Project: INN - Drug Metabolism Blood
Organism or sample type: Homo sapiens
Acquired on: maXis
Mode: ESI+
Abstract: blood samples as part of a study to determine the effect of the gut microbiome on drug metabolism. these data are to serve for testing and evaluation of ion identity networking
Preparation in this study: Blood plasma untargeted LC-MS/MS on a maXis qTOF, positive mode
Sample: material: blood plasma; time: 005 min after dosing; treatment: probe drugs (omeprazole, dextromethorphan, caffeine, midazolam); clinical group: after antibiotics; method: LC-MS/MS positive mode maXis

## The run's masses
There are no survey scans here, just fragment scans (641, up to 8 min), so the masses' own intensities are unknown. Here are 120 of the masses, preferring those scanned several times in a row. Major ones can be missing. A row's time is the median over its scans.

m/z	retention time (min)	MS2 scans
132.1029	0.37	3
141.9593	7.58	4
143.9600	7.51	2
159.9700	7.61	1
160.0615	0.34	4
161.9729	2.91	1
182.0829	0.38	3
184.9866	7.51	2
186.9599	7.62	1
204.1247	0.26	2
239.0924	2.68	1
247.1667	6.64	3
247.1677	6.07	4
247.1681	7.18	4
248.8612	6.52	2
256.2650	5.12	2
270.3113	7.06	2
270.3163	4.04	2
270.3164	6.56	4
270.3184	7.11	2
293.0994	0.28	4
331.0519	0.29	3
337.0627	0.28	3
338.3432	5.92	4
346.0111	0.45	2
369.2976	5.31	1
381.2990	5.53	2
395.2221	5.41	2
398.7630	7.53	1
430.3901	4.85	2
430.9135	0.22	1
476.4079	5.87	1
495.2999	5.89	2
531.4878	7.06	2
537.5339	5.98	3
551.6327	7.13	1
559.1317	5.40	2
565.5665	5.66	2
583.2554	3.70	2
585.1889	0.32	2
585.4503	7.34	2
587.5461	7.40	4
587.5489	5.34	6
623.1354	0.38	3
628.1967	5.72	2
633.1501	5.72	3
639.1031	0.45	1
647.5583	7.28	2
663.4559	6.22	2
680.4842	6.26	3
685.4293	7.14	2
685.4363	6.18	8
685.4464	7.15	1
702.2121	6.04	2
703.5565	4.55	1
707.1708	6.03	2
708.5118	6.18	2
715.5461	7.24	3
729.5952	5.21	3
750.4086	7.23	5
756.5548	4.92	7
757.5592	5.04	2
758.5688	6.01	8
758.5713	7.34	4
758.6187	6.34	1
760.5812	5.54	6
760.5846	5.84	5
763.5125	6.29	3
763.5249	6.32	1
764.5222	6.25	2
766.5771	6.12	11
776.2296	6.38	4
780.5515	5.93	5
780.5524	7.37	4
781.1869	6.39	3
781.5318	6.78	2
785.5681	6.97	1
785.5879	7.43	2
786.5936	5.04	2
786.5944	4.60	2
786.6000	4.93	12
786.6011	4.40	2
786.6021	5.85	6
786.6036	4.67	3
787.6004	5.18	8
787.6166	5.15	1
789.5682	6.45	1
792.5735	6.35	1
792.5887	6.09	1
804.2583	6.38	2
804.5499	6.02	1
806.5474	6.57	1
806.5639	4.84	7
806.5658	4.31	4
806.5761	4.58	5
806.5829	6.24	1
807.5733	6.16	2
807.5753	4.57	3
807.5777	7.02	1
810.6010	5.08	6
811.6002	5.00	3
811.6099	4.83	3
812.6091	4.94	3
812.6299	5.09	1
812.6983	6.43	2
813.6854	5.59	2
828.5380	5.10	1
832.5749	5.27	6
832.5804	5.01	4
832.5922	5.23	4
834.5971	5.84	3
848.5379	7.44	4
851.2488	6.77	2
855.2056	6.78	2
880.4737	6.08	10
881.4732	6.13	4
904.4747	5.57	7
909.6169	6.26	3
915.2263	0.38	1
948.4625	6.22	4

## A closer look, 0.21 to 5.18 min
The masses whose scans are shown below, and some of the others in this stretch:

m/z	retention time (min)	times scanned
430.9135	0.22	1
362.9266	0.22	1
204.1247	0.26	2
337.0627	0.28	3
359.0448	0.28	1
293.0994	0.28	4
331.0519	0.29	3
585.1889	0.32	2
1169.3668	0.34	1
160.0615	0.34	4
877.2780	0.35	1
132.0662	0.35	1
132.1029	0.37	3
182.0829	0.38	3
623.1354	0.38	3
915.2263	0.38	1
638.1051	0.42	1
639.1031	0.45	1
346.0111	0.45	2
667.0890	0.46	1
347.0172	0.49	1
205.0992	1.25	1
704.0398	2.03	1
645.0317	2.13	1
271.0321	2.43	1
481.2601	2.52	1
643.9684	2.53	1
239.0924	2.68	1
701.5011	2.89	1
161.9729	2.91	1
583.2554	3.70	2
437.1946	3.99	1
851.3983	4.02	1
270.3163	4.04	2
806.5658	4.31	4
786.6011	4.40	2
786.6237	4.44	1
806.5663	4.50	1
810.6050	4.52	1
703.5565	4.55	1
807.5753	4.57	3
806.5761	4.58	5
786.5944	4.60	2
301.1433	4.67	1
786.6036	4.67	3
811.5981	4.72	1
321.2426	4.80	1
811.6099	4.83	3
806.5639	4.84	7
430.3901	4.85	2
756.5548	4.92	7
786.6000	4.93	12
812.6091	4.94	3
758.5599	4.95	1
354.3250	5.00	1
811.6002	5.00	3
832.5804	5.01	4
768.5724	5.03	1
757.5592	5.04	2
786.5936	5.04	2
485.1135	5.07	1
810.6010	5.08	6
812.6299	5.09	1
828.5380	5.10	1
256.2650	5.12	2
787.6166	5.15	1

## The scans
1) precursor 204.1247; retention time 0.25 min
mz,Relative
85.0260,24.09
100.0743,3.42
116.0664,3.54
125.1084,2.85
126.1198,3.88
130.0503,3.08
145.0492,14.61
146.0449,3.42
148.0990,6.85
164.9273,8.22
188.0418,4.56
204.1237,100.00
Ion formula probably C9H18NO4+.

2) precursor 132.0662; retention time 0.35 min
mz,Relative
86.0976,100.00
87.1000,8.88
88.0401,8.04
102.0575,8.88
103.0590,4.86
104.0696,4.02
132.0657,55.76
Ion formula probably C5H10NO3+. A better scan would help confirm this.

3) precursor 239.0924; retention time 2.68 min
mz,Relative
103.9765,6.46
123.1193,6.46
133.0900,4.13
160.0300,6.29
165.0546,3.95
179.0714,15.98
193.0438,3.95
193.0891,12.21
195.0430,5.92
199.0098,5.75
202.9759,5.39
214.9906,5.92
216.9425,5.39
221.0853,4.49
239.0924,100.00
Composition C12H15O5+; not identified further. A better scan would help confirm this.

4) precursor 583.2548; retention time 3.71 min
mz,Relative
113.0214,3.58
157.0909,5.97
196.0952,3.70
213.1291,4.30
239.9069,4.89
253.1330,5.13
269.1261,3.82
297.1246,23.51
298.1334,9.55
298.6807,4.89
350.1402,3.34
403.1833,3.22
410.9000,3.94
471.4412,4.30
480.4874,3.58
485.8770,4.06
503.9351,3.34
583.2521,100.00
Ion formula probably C33H35N4O6+.

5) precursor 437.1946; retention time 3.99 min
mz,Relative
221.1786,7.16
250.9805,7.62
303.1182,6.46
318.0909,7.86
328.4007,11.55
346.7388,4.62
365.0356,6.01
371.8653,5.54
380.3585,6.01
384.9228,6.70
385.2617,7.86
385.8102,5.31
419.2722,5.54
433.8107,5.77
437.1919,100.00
Ion formula probably C24H30NaO6+. Another ion of the same compound would help confirm this.

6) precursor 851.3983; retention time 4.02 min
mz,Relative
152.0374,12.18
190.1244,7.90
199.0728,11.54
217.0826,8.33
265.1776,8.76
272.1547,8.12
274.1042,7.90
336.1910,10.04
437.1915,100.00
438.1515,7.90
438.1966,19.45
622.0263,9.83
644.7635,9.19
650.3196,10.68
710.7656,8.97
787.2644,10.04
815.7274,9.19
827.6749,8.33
Ion formula probably C48H60NaO12+. A better scan would help confirm this. Estimated probability 0.77.
Peaks: 217.0826: C11H14NaO3+; 199.0728: C11H12NaO2+

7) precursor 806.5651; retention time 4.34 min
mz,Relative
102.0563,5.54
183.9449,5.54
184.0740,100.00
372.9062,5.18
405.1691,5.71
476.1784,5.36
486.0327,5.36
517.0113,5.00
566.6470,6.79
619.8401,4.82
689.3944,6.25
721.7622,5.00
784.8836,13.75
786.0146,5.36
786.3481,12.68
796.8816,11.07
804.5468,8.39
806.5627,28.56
Ion formula probably C46H81NO8P+. Estimated probability 0.58.
Peaks: 806.5627: C46H81NO8P+ precursor; 102.0563: C4H8NO2+

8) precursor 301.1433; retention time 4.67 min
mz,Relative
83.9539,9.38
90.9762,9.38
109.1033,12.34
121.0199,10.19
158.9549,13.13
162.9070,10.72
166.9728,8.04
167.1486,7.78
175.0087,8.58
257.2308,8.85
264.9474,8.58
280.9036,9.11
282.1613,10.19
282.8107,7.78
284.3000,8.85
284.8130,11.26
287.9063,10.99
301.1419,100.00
Ion formula probably C16H22NaO4+. A better scan would help confirm this.

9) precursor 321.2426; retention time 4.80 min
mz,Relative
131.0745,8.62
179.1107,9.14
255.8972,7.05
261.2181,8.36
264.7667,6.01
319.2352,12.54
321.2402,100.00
Ion formula probably C20H33O3+. A better scan would help confirm this.

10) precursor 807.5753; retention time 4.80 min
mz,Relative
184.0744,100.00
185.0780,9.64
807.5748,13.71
Likely the lipid PC 38:6 (C46H80NO8P, [M+H]+). The selected precursor is its M+1 isotope peak. Estimated probability 0.78.

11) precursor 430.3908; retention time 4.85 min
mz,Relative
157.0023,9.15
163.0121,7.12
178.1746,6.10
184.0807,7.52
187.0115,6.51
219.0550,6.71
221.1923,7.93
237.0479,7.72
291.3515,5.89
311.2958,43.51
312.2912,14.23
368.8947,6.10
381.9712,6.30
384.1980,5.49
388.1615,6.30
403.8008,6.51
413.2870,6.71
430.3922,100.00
Ion formula probably C25H52NO4+. A better scan would help confirm this.

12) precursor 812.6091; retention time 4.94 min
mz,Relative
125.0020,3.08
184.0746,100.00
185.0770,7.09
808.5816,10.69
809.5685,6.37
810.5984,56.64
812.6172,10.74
Likely the lipid PC 38:4 (C46H84NO8P, [M+H]+). The selected precursor is its M+2 isotope peak. Estimated probability 0.85.

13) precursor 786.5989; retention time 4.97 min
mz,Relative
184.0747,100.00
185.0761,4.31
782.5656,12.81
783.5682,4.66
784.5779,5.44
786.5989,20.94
[M+H]+ of PC 36:2, C44H84NO8P (rule-based lipid annotation).

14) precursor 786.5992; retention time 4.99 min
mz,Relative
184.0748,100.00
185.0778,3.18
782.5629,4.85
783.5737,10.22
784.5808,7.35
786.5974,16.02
Lipid: PC 36:2 (C44H84NO8P, [M+H]+).

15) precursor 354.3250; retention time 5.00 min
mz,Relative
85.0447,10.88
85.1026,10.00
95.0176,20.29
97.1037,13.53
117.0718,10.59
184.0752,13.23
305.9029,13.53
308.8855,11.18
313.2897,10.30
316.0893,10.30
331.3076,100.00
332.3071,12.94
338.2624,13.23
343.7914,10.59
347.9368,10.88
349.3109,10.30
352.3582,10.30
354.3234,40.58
Small ions: 85.1026 C6H13+.

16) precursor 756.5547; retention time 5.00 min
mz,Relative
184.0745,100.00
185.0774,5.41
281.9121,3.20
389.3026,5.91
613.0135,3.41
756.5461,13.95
Level 3: PC 34:3 | C42H78NO8P | [M+H]+.
Peaks: 756.5461: C42H79NO8P+ precursor; 389.3026: C25H41O3+

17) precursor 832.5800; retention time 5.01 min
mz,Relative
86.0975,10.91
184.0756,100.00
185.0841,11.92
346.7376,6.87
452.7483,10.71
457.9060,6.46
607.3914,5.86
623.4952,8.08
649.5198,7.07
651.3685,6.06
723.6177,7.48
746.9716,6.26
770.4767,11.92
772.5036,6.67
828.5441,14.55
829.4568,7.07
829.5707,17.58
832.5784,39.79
Composition C46H84NNaO8P+; not identified further. Another ion of the same compound would help confirm this. Estimated probability 0.98.
Peaks: 184.0756: C12H10NO+; 86.0975: C5H12N+

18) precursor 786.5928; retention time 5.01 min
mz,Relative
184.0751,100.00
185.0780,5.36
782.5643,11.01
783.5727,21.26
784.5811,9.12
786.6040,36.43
Composition C44H85NO8P+; not identified further. Estimated probability 0.96. Likely class: Glycerophospholipids. A better scan would help confirm this.

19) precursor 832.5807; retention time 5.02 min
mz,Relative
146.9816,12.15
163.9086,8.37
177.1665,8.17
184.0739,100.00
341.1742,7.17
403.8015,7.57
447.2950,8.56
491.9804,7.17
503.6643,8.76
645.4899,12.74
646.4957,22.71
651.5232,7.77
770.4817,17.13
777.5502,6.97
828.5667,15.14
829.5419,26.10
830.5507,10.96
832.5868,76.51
Composition C46H84NNaO8P+; not identified further. Estimated probability 0.98. Likely class: Glycerophospholipids. Another ion of the same compound would help confirm this.
Peaks: 832.5868: C46H84NNaO8P+ precursor; 146.9816: C2H5NaO4P+

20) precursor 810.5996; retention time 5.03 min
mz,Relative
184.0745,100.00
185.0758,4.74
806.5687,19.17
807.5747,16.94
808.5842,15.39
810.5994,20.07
Level 3: PC 38:4 | C46H84NO8P | [M+H]+.

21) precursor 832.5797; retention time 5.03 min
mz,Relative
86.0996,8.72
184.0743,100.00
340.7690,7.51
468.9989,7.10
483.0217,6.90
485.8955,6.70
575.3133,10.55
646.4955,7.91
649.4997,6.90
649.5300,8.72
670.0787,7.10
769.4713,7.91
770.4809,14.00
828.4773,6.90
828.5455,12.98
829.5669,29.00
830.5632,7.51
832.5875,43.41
Elutes with scan 20, and together they fit one molecule, C46H84NO8P, as [M+H]+ there and [M+Na]+ here. The ion is then C46H84NNaO8P+.
Peaks: 832.5875: C46H84NNaO8P+ precursor; 575.3133: C30H49NaO7P+

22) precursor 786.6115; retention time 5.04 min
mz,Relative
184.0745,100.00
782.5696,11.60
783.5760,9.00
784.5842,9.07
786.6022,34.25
Composition C44H85NO8P+; not identified further. Estimated probability 1.00. Likely class: Glycerophospholipids.

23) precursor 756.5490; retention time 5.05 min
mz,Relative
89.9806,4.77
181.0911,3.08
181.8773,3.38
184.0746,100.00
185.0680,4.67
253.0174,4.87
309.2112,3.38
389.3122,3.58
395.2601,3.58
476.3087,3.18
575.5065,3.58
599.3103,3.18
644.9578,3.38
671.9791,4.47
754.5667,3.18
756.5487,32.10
Tentatively the lipid PC 34:3 (C42H78NO8P, [M+H]+). Estimated probability 0.63.
Peaks: 756.5487: C42H79NO8P+ precursor; 89.9806: CNO4+

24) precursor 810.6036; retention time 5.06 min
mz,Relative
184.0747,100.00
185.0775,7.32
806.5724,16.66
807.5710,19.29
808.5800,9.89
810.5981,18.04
phosphatidylcholine; PC 38:4; C46H84NO8P; [M+H]+.

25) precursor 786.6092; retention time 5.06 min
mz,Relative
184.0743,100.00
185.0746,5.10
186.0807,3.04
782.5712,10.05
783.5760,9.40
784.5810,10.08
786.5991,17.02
Composition C44H85NO8P+; not identified further. Estimated probability 1.00. Likely class: Glycerophospholipids.

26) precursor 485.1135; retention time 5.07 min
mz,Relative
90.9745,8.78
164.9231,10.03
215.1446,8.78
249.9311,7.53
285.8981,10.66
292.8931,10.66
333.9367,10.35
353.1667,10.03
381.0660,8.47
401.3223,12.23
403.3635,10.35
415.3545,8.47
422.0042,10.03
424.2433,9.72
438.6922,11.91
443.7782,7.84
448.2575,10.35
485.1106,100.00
Ion formula probably C23H21F3N2NaO3S+. Another ion of the same compound would help confirm this.

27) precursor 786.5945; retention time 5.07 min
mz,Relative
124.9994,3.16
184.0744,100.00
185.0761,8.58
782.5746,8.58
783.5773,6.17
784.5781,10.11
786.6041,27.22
Composition C44H85NO8P+; not identified further. Estimated probability 1.00. Likely class: Glycerophospholipids.

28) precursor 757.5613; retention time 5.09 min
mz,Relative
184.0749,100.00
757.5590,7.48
Tentatively the lipid PC 34:3 (C42H78NO8P, [M+H]+). The selected precursor is its M+1 isotope peak. Estimated probability 0.55.

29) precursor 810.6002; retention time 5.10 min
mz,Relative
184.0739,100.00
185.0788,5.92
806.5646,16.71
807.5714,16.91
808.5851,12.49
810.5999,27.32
phosphatidylcholine; PC 38:4; C46H84NO8P; [M+H]+. Sum composition; the individual chains are not resolved.

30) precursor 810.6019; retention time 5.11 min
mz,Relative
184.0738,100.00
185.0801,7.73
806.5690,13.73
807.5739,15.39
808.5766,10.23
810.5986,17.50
phosphatidylcholine; PC 38:4; C46H84NO8P; [M+H]+.

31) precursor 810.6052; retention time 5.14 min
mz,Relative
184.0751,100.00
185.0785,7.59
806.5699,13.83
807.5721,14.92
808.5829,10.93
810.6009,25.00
phosphatidylcholine; PC 38:4; C46H84NO8P; [M+H]+.

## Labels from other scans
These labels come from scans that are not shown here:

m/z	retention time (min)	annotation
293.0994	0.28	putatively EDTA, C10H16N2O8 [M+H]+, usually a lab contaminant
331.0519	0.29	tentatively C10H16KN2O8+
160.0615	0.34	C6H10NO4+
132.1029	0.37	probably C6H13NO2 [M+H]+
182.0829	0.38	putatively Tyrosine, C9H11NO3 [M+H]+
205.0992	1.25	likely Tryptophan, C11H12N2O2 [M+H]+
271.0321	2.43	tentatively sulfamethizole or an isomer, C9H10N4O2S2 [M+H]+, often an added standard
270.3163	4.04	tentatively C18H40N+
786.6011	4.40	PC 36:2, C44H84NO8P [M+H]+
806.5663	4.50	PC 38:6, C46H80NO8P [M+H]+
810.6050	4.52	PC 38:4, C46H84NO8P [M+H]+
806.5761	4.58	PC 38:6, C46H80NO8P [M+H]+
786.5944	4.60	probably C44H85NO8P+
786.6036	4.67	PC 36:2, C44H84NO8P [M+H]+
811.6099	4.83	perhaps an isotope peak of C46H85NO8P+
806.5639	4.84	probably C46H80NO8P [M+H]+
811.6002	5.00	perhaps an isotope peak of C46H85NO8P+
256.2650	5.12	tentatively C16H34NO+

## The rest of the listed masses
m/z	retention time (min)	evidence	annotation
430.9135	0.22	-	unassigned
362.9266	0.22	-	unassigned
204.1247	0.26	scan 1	tentatively C9H18NO4+
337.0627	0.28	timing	probably [M+2Na-H]+ of the molecule that gives 293.0994 (putatively EDTA), usually a lab contaminant
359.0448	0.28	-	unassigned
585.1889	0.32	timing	probably [2M+H]+ of the molecule that gives 293.0994 (putatively EDTA), usually a lab contaminant
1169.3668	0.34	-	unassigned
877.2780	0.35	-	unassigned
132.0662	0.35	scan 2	tentatively C5H10NO3+
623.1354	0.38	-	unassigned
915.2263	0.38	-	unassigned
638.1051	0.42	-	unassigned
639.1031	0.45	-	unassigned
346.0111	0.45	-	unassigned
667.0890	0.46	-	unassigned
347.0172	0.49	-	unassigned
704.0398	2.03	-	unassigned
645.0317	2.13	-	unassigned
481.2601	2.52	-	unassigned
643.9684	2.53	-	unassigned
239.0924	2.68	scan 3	probably C12H15O5+
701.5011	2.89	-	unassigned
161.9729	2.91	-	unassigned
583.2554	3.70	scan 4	tentatively C33H35N4O6+
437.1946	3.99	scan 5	tentatively C24H30NaO6+
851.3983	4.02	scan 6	tentatively C48H60NaO12+
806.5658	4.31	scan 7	tentatively C46H81NO8P+
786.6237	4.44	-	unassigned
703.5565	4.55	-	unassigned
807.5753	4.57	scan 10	perhaps an isotope peak of C46H81NO8P+
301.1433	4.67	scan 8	tentatively C16H22NaO4+
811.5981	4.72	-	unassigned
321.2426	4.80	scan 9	tentatively C20H33O3+
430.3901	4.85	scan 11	tentatively C25H52NO4+
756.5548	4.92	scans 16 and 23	PC 34:3, C42H78NO8P [M+H]+
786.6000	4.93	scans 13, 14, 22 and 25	PC 36:2, C44H84NO8P [M+H]+
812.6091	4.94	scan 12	perhaps an isotope peak of C46H85NO8P+
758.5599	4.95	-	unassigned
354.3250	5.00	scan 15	unassigned
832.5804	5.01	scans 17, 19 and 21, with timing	probably [M+Na]+ of the molecule that gives 810.6010 (PC 38:4)
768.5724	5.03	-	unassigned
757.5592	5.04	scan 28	perhaps an isotope peak of C42H79NO8P+
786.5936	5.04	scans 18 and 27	probably C44H85NO8P+
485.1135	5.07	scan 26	tentatively C23H21F3N2NaO3S+
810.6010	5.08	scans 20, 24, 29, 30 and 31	PC 38:4, C46H84NO8P [M+H]+
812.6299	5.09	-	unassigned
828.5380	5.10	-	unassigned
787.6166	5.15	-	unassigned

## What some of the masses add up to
- At 0.28 min, 3 masses probably come from one molecule, putatively EDTA (C10H16N2O8), usually a lab contaminant: 293.0994 [M+H]+, 337.0627 [M+2Na-H]+ and 585.1889 [2M+H]+.
- At 5.08 min, 2 masses probably come from one molecule, PC 38:4 (C46H84NO8P): 810.6010 [M+H]+ and 832.5804 [M+Na]+.